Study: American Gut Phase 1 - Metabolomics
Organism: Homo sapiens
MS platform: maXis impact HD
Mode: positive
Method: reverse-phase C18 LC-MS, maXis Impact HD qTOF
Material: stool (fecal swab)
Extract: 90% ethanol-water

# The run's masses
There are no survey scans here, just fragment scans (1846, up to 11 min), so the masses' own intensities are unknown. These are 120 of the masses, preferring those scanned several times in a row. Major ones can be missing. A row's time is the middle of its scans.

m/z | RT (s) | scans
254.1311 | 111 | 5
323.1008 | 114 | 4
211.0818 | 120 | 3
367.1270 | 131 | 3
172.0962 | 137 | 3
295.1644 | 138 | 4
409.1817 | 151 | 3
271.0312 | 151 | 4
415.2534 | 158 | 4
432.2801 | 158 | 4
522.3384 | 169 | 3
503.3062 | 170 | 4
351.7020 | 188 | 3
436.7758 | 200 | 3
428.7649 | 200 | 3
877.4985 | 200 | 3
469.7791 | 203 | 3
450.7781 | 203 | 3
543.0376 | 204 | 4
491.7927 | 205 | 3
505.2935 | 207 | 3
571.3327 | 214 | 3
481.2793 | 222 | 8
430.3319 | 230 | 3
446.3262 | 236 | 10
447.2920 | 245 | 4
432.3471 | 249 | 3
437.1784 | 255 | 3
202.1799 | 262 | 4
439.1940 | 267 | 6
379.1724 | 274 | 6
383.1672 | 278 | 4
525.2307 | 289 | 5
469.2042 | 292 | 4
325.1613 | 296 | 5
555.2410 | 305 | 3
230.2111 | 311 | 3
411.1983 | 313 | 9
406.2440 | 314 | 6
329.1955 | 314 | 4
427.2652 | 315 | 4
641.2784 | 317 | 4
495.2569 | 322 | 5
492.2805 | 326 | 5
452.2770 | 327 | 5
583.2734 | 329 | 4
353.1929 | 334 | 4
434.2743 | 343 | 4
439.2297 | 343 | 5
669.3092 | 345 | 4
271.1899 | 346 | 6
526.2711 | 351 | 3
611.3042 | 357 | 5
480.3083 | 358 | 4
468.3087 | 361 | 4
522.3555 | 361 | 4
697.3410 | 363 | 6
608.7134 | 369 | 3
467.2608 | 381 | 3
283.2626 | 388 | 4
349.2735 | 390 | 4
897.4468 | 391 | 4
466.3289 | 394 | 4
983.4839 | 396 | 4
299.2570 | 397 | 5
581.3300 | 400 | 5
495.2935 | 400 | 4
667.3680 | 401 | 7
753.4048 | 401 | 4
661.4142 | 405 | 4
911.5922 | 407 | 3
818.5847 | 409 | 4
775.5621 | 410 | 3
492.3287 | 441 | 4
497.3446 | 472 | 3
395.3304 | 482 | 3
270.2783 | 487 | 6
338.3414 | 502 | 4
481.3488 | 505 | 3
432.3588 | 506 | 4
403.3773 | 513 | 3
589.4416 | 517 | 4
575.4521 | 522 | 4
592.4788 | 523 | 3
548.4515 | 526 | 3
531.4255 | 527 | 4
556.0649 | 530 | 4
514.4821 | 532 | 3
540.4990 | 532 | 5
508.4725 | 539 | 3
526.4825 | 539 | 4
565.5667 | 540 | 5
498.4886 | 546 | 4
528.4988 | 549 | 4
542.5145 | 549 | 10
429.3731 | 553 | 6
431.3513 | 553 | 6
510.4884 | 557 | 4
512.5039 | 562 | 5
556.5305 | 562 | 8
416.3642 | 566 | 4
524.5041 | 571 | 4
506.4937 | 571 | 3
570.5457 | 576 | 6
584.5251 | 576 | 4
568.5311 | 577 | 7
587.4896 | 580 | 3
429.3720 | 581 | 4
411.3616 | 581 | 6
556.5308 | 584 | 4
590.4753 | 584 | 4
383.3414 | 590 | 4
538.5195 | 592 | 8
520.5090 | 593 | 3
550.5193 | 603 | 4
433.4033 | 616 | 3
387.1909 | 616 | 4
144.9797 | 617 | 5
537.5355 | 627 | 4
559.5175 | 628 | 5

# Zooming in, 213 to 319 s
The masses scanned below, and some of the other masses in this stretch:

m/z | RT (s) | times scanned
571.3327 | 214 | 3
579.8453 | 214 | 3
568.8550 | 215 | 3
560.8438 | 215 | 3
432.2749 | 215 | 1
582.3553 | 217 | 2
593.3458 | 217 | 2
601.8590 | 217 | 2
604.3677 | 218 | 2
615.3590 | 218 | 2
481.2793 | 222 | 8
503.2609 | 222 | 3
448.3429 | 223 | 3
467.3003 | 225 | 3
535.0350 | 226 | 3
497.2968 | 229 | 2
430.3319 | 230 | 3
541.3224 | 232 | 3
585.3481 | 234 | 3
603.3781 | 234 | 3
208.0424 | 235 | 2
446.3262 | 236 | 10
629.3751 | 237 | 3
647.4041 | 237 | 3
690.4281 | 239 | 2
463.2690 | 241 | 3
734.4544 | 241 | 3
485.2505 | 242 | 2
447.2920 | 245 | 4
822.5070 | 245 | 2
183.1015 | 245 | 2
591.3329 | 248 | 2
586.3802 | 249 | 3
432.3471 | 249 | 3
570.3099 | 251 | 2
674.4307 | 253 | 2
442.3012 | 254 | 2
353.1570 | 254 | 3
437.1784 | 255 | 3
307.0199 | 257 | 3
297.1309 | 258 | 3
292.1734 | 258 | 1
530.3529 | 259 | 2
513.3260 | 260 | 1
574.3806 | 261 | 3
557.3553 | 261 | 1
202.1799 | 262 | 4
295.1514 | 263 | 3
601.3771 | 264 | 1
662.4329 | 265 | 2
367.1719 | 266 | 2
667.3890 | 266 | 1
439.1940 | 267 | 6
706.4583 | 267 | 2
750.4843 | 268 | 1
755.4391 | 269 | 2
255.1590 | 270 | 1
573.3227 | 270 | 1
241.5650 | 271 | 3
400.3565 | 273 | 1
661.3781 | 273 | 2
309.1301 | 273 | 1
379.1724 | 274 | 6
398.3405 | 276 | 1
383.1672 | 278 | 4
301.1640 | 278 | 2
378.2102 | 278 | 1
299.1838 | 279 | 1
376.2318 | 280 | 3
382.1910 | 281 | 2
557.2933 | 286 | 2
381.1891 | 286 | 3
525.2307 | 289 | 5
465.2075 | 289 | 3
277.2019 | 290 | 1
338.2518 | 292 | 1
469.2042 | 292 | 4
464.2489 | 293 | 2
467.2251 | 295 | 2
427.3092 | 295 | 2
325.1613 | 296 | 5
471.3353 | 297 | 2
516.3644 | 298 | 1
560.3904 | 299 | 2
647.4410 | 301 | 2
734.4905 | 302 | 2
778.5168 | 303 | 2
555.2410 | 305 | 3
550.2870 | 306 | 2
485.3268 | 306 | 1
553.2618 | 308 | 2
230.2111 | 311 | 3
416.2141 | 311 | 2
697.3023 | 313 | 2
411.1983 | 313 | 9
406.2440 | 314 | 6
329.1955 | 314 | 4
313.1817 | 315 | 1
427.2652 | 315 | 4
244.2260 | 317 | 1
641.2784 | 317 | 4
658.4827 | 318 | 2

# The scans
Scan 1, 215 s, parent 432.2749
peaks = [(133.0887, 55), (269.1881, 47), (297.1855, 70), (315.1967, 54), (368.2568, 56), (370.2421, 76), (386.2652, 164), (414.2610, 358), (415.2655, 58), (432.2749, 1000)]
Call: Ion formula C25H38NO5+; adduct and structure open.
Fragment ions:
- 269.1881: C19H25O+
- 297.1855: C20H25O2+
- 368.2568: C24H34NO2+ loss of CH2O2 + H2O
- 414.2610: C25H36NO4+ loss of H2O
- 432.2749: C25H38NO5+ (precursor)

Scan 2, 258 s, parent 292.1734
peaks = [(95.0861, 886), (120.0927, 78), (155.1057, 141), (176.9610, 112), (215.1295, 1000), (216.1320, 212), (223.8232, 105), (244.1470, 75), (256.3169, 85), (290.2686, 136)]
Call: Best ion formula, uncertain: C13H26NO6+. A better scan would help confirm this.

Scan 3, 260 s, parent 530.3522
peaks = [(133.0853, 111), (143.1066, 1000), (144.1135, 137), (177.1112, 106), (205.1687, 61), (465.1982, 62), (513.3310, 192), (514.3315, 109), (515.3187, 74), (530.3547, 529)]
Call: [M+NH4]+ of C24H48O11; best candidate, uncertain: CCCCCC(=O)OCCOCCOCCOCCOCCOCCOCCOCCOCCO. A better scan would help confirm this.
Fragment ions:
- 133.0853: C6H13O3+
- 143.1066: C8H15O2+
- 177.1112: C8H17O4+
- 530.3547: C24H52NO11+ (precursor)
Candidates for C24H48O11 [M+NH4]+, with the chance of each:
- CCCCCC(=O)OCCOCCOCCOCCOCCOCCOCCOCCOCCO: 63%
- something else: 37%

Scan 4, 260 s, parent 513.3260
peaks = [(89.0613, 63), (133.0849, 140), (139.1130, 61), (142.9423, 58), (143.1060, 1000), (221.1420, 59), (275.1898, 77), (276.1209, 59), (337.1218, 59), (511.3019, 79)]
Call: Elutes with scan 3, and together they fit one molecule, C24H48O11, as [M+NH4]+ there and [M+H]+ here. The ion is then C24H49O11+.
Fragment ions:
- 133.0849: C6H13O3+
- 143.1060: C8H15O2+
Candidates for C24H48O11 [M+H]+, with the chance of each:
- CCC(C)(C)C(=O)OCCOCCOCCOCCOCCOCCOCCOCCOCCO: 14%
- CCCCCC(=O)OCCOCCOCCOCCOCCOCCOCCOCCOCCO: 4%
- something else: 82%

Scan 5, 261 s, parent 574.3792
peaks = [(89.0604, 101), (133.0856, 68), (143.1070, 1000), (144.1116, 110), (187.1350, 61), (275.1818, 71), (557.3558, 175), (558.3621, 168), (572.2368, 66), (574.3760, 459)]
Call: Ion formula C26H56NO12+; adduct and structure open. A better scan would help confirm this.
Fragment ions:
- 89.0604: C4H9O2+
- 133.0856: C6H13O3+
- 143.1070: C8H15O2+
- 574.3760: C26H56NO12+ (precursor)

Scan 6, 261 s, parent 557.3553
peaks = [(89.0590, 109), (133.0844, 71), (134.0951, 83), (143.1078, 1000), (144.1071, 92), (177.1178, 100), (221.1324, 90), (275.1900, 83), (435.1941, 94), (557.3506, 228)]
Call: Ion formula C26H53O12+; adduct and structure open. A better scan would help confirm this.

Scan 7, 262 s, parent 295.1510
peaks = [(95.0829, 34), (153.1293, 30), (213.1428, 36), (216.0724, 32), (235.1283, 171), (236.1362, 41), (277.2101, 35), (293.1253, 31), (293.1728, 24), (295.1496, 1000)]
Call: Best ion formula, uncertain: C14H24NaO5+. A better scan would help confirm this.

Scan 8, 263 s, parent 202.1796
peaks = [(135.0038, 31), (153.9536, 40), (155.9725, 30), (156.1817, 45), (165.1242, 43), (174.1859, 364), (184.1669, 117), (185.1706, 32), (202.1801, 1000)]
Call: C11H24NO2+; most likely C11H23NO2 as [M+H]+. No structure assigned. A better scan would help confirm this.
Fragment ions:
- 174.1859: C10H24NO+ loss of CO
- 202.1801: C11H24NO2+ (precursor)

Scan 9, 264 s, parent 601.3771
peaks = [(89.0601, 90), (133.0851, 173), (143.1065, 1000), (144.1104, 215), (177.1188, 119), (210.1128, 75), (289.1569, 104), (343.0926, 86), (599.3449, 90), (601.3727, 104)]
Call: Best ion formula, uncertain: C28H57O13+. A better scan would help confirm this.
Fragment ions:
- 89.0601: C4H9O2+
- 133.0851: C6H13O3+
- 143.1065: C8H15O2+
- 289.1569: C21H21O+
- 601.3727: C28H57O13+ (precursor)

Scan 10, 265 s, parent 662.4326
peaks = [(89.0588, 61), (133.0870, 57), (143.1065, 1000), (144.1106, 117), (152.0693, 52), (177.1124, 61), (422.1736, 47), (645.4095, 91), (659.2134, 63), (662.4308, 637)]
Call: Best ion formula, uncertain: C30H64NO14+.
Fragment ions:
- 89.0588: C4H9O2+
- 143.1065: C8H15O2+
- 152.0693: C8H10NO2+
- 177.1124: C8H17O4+
- 662.4308: C30H64NO14+ (precursor)

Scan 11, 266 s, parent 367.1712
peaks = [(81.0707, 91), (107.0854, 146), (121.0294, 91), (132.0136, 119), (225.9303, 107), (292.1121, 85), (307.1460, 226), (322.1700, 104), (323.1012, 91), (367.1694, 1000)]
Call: Best ion formula, uncertain: C17H28NaO7+. A better scan would help confirm this.

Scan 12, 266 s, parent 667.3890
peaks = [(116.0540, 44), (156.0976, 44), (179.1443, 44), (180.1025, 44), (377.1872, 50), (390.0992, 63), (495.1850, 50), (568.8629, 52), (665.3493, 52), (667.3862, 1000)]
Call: Best ion formula, uncertain: C30H60NaO14+. This ion alone may not settle the call.

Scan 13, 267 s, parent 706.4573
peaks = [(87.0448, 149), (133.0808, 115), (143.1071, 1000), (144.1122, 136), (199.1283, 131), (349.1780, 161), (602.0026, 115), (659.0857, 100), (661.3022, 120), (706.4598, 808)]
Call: Best ion formula, uncertain: C32H68NO15+. A better scan would help confirm this.
Fragment ions:
- 87.0448: C4H7O2+
- 143.1071: C8H15O2+
- 349.1780: C23H25O3+
- 706.4598: C32H68NO15+ (precursor)

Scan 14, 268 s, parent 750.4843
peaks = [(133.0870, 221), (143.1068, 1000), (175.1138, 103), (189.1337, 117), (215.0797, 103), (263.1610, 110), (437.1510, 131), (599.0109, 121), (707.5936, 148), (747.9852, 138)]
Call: C34H72NO16+; most likely C34H68O16 as [M+NH4]+. No structure assigned. A better scan would help confirm this.
Fragment ions:
- 143.1068: C8H15O2+
- 215.0797: C9H13NO5+•
- 437.1510: C14H29O15+
Candidates for C34H68O16 [M+NH4]+, with the chance of each:
- CCCCCC(=O)OCCOCCOCCOCCOCCOCCOCCOCCOCCOCCOCCOCCOCCOCCO (in silico): 16%
- something else: 84%

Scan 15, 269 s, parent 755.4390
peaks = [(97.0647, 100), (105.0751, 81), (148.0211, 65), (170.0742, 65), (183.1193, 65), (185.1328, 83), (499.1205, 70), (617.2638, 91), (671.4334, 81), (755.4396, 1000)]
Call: Appears at about the same time as scan 14, and the two masses fit one molecule, C34H68O16, as [M+NH4]+ there and [M+Na]+ here. So this ion is probably C34H68NaO16+.

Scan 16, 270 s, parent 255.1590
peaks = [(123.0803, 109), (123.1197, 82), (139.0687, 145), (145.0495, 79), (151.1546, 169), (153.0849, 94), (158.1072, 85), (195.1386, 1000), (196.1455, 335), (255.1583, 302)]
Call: C14H23O4+; most likely C14H22O4 as [M+H]+. No structure assigned. A better scan would help confirm this.
Fragment ions:
- 123.0803: C8H11O+
- 145.0495: C6H9O4+
- 195.1386: C12H19O2+ loss of C2H4O2
- 255.1583: C14H23O4+ (precursor)

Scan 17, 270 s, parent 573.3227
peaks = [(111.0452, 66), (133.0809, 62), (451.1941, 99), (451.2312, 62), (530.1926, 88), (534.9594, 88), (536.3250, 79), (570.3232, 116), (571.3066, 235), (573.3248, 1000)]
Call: No annotation.

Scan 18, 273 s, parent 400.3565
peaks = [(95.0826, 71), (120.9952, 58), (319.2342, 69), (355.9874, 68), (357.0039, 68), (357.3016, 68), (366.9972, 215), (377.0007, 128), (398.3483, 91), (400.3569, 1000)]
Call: Best ion formula, uncertain: C27H46NO+. A better scan would help confirm this.

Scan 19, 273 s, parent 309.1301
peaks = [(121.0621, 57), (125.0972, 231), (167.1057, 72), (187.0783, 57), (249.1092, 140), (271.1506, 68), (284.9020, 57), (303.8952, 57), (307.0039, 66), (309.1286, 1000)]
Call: Best ion formula, uncertain: C14H22NaO6+. A better scan would help confirm this.

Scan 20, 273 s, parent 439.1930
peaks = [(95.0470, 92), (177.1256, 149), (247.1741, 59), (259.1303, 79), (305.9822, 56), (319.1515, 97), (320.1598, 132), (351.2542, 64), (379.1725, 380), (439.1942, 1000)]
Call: Best ion formula, uncertain: C20H32NaO9+.
Fragment ions:
- 95.0470: C4H8NaO+
- 177.1256: C10H18NaO+
- 259.1303: C14H20NaO3+
- 379.1725: C18H28NaO7+ loss of C2H4O2
- 439.1942: C20H32NaO9+ (precursor)

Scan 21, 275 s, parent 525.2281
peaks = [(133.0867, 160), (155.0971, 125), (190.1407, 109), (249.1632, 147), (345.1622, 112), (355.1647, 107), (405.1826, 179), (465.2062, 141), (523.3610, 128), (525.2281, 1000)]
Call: Best ion formula, uncertain: C24H38NaO11+. A better scan would help confirm this.

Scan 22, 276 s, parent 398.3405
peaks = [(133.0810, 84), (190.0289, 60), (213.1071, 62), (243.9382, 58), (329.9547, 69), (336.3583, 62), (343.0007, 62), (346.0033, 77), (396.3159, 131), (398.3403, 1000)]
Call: Best ion formula, uncertain: C27H44NO+. A better scan would help confirm this.

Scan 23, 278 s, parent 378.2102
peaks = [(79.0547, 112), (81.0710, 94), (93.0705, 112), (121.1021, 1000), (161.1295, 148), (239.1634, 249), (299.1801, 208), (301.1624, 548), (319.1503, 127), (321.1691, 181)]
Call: Ion formula C17H32NO8+; adduct and structure open. A better scan would help confirm this.

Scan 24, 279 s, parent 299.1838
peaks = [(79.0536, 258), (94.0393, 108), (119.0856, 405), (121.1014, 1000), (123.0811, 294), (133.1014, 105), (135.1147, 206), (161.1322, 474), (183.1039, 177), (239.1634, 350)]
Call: C16H27O5+; most likely C16H26O5 as [M+H]+. No structure assigned. A better scan would help confirm this.
Fragment ions:
- 79.0536: C6H7+
- 119.0856: C9H11+
- 121.1014: C9H13+
- 123.0811: C8H11O+
- 133.1014: C10H13+
- 161.1322: C12H17+
- 239.1634: C14H23O3+ loss of C2H4O2
Candidates for C16H26O5 [M+H]+, with the chance of each:
- CC(=O)OCCCC(=O)C1(C)CC(OC(C)=O)CC1(C)C: 22%
- COC1OC(OC(C)=O)C23OCCC2C(C)CCC3C1C: 13%
- CC1(C)C2CC(C=O)C(CCOCCOCC(=O)O)C1C2: 4%
- something else: 61%

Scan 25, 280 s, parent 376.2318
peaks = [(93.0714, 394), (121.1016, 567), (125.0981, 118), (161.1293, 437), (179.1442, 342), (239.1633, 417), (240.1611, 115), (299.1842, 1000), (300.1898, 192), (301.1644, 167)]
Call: C18H34NO7+; most likely C18H30O7 as [M+NH4]+. No structure assigned. A better scan would help confirm this.
Fragment ions:
- 121.1016: C9H13+
- 239.1633: C14H23O3+
- 299.1842: C16H27O5+ loss of C2H7NO2
- 301.1644: C15H25O6+ loss of C3H9NO

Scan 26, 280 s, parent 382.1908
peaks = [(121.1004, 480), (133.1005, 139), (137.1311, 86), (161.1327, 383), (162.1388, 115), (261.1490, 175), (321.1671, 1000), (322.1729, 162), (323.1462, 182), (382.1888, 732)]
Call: C18H30NaO7+; most likely C18H30O7 as [M+Na]+. No structure assigned. The selected precursor is its M+1 isotope peak.

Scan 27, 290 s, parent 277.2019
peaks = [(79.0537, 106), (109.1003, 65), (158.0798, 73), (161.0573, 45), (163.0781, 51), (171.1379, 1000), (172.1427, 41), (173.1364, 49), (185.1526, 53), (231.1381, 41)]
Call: Best ion formula, uncertain: C14H29O5+. A better scan would help confirm this.
Fragment ions:
- 79.0537: C6H7+
- 109.1003: C8H13+
- 171.1379: C10H19O2+
- 185.1526: C11H21O2+ loss of C3H8O3

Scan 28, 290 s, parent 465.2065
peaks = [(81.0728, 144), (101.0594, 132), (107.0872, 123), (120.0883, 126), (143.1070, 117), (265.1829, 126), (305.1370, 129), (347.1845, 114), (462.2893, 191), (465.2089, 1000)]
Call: Best ion formula, uncertain: C22H34NaO9+. A better scan would help confirm this.

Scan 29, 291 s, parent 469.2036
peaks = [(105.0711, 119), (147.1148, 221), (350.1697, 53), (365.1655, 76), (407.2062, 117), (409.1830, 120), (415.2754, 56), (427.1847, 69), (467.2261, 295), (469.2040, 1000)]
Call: Best ion formula, uncertain: C21H34NaO10+.

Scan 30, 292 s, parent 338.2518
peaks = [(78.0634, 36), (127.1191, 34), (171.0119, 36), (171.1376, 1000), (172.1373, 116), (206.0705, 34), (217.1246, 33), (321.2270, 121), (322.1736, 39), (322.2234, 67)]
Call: Best ion formula, uncertain: C16H36NO6+. This ion alone may not settle the call.
Fragment ions:
- 171.1376: C10H19O2+
- 321.2270: C16H33O6+ loss of NH3
- 322.2234: C15H32NO6+ loss of CH4

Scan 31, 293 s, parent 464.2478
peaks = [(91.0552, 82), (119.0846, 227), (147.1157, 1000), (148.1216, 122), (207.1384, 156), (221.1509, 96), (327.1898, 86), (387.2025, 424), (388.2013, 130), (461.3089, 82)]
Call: C21H38NO10+; most likely C21H34O10 as [M+NH4]+. No structure assigned. A better scan would help confirm this.
Fragment ions:
- 119.0846: C9H11+
- 147.1157: C11H15+
- 207.1384: C13H19O2+
- 387.2025: C19H31O8+ loss of C2H7NO2

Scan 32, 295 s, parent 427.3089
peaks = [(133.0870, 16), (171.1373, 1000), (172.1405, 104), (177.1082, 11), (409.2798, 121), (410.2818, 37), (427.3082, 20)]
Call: Tentative formulas, best first: C25H39N4O2+, score 0.21.

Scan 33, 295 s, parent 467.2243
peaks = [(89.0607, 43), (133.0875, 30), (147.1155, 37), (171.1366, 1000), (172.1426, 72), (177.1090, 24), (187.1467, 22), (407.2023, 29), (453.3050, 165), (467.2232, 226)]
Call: Best ion formula, uncertain: C22H36NaO9+. A better scan would help confirm this.
Fragment ions:
- 171.1366: C10H19O2+
- 467.2232: C22H36NaO9+ (precursor)

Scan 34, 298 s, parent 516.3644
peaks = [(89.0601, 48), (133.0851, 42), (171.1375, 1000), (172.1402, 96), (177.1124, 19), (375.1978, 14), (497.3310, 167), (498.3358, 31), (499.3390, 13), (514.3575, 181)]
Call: Tentative formulas, best first: C26H50N3O7+, score 0.23.

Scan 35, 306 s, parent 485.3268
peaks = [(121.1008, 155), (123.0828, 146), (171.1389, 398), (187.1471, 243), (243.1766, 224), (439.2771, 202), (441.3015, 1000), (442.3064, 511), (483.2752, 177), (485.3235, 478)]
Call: Ion formula C30H45O5+; adduct and structure open.
Fragment ions:
- 121.1008: C9H13+
- 187.1471: C14H19+
- 441.3015: C28H41O4+ loss of C2H4O
- 442.3064: C28H42O4+•
- 485.3235: C30H45O5+ (precursor)

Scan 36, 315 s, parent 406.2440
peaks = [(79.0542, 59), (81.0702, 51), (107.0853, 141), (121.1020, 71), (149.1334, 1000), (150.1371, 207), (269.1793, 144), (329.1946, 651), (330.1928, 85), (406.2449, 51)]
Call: Best ion formula, uncertain: C19H36NO8+. A better scan would help confirm this.

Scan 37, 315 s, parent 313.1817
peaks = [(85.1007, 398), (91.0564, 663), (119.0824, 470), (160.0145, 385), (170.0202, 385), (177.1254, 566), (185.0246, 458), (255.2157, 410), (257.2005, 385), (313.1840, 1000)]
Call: Best ion formula, uncertain: C17H29O3S+. A better scan would help confirm this. Some main peaks are unassigned, so the spectrum may be mixed.

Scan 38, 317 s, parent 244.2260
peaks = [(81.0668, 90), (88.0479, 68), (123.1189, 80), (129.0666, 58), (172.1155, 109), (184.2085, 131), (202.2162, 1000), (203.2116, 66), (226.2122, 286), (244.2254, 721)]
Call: C14H30NO2+; most likely C14H29NO2 as [M+H]+. No structure assigned.
Fragment ions:
- 202.2162: C12H28NO+ loss of C2H2O
- 244.2254: C14H30NO2+ (precursor)
Candidates for C14H29NO2 [M+H]+, with the chance of each:
- N-(12-hydroxydodecyl)acetamide, CC(=O)NCCCCCCCCCCCCO: 35%
- N-[(11R)-11-hydroxydodecyl]acetamide, CC(=O)NCCCCCCCCCCC(C)O: 5%
- something else: 60%

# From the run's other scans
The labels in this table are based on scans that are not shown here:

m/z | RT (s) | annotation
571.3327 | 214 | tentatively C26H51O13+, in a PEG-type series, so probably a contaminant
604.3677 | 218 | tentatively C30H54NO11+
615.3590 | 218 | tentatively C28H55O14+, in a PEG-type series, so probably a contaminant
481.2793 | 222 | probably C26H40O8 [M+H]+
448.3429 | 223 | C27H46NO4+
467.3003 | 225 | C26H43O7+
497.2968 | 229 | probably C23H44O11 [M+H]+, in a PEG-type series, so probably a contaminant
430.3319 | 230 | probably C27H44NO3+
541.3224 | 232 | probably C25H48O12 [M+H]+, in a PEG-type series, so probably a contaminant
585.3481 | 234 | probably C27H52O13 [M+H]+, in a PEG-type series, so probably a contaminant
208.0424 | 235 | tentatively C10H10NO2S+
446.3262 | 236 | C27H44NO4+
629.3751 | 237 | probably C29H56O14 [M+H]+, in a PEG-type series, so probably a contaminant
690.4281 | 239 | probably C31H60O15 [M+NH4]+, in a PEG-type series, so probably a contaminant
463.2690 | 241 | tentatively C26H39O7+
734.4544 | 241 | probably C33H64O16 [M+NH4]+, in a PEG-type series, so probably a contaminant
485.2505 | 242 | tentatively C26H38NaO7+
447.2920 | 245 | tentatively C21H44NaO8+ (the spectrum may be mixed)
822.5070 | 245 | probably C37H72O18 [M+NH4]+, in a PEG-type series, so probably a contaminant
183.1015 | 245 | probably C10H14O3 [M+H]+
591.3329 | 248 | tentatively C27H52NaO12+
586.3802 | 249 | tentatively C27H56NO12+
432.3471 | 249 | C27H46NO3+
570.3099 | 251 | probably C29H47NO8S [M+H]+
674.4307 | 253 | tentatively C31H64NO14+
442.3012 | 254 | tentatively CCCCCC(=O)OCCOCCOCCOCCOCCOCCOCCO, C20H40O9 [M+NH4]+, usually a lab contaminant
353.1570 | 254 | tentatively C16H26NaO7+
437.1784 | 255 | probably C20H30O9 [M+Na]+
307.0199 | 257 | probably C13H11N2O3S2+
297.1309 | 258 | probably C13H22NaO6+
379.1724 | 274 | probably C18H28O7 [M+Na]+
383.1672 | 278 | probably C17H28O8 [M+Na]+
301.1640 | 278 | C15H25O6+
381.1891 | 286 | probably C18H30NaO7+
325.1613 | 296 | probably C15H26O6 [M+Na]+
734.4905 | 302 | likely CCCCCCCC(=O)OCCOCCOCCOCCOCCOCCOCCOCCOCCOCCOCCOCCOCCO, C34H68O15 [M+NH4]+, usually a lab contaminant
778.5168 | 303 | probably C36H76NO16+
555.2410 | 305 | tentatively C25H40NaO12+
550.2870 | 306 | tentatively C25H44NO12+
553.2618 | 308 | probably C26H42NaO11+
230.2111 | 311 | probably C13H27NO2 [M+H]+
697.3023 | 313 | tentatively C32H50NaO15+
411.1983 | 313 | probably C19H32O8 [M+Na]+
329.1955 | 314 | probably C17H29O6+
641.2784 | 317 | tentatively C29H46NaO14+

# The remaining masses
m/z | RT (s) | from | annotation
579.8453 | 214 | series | probably an ethoxylated polymer, one of a series 44.026 Da apart in neutral mass
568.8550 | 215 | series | probably an ethoxylated polymer, one of a series 44.026 Da apart in neutral mass
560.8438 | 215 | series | probably an ethoxylated polymer, one of a series 44.026 Da apart in neutral mass
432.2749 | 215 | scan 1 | C25H38NO5+
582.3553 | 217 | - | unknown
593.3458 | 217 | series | probably an ethoxylated polymer, one of a series 44.026 Da apart in neutral mass
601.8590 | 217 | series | probably an ethoxylated polymer, one of a series 44.026 Da apart in neutral mass
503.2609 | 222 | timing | probably [M+Na]+ of the molecule that gives 481.2793 (C26H40O8)
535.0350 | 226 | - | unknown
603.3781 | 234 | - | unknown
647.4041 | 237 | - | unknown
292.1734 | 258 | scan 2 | tentatively C13H26NO6+
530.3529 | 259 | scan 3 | tentatively CCCCCC(=O)OCCOCCOCCOCCOCCOCCOCCOCCOCCO, C24H48O11 [M+NH4]+, usually a lab contaminant
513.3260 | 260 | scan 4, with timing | probably [M+H]+ of the molecule that gives 530.3529 (tentatively CCCCCC(=O)OCCOCCOCCOCCOCCOCCOCCOCCOCCO), usually a lab contaminant
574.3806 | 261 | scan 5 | probably C26H56NO12+, in a PEG-type series, so probably a contaminant
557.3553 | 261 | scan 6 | probably C26H53O12+, in a PEG-type series, so probably a contaminant
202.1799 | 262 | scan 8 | probably C11H23NO2 [M+H]+
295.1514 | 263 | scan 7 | tentatively C14H24NaO5+
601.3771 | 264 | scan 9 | tentatively C28H57O13+, in a PEG-type series, so probably a contaminant
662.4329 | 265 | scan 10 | tentatively C30H64NO14+
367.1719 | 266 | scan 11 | tentatively C17H28NaO7+
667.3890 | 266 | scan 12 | tentatively C30H60NaO14+
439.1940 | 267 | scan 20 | tentatively C20H32NaO9+
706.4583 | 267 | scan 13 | tentatively C32H68NO15+
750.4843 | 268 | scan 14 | probably C34H68O16 [M+NH4]+
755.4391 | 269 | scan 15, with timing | probably [M+Na]+ of the molecule that gives 750.4843 (C34H68O16)
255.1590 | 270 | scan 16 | probably C14H22O4 [M+H]+
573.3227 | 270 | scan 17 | unknown
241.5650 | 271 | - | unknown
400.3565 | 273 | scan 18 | tentatively C27H46NO+
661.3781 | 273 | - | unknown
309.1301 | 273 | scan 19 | tentatively C14H22NaO6+
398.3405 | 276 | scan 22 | tentatively C27H44NO+
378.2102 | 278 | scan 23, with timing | probably [M+NH4]+ of the molecule that gives 383.1672 (C17H28O8)
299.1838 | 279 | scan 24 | probably C16H26O5 [M+H]+
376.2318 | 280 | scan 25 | probably C18H30O7 [M+NH4]+
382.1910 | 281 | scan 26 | perhaps an isotope peak of C18H30NaO7+
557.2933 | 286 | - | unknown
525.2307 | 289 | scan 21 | tentatively C24H38NaO11+
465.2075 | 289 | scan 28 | tentatively C22H34NaO9+
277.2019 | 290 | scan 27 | tentatively C14H29O5+
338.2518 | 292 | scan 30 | tentatively C16H36NO6+
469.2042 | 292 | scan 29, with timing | probably [M+Na]+ of the molecule that gives 464.2489 (C21H34O10)
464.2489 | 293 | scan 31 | probably C21H34O10 [M+NH4]+
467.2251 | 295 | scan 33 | tentatively C22H36NaO9+
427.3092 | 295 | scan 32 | unknown
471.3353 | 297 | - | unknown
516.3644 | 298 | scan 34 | unknown
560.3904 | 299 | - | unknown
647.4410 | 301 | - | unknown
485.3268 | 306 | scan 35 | C30H45O5+
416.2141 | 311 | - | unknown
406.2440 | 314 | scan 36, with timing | probably [M+NH4]+ of the molecule that gives 411.1983 (C19H32O8)
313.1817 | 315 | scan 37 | tentatively C17H29O3S+ (the spectrum may be mixed)
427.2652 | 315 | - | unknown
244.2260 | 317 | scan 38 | probably C14H29NO2 [M+H]+
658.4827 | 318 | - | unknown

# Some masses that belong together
- At 222 s, 2 masses probably come from one molecule, C26H40O8: 481.2793 [M+H]+ and 503.2609 [M+Na]+.
- At 259 s, 2 masses probably come from one molecule, tentatively CCCCCC(=O)OCCOCCOCCOCCOCCOCCOCCOCCOCCO (C24H48O11), usually a lab contaminant: 530.3529 [M+NH4]+ and 513.3260 [M+H]+.
- At 268 s, 2 masses probably come from one molecule, C34H68O16: 750.4843 [M+NH4]+ and 755.4391 [M+Na]+.
- At 278 s, 2 masses probably come from one molecule, C17H28O8: 383.1672 [M+Na]+ and 378.2102 [M+NH4]+.
- At 293 s, 2 masses probably come from one molecule, C21H34O10: 464.2489 [M+NH4]+ and 469.2042 [M+Na]+.
- At 313 s, 2 masses probably come from one molecule, C19H32O8: 411.1983 [M+Na]+ and 406.2440 [M+NH4]+.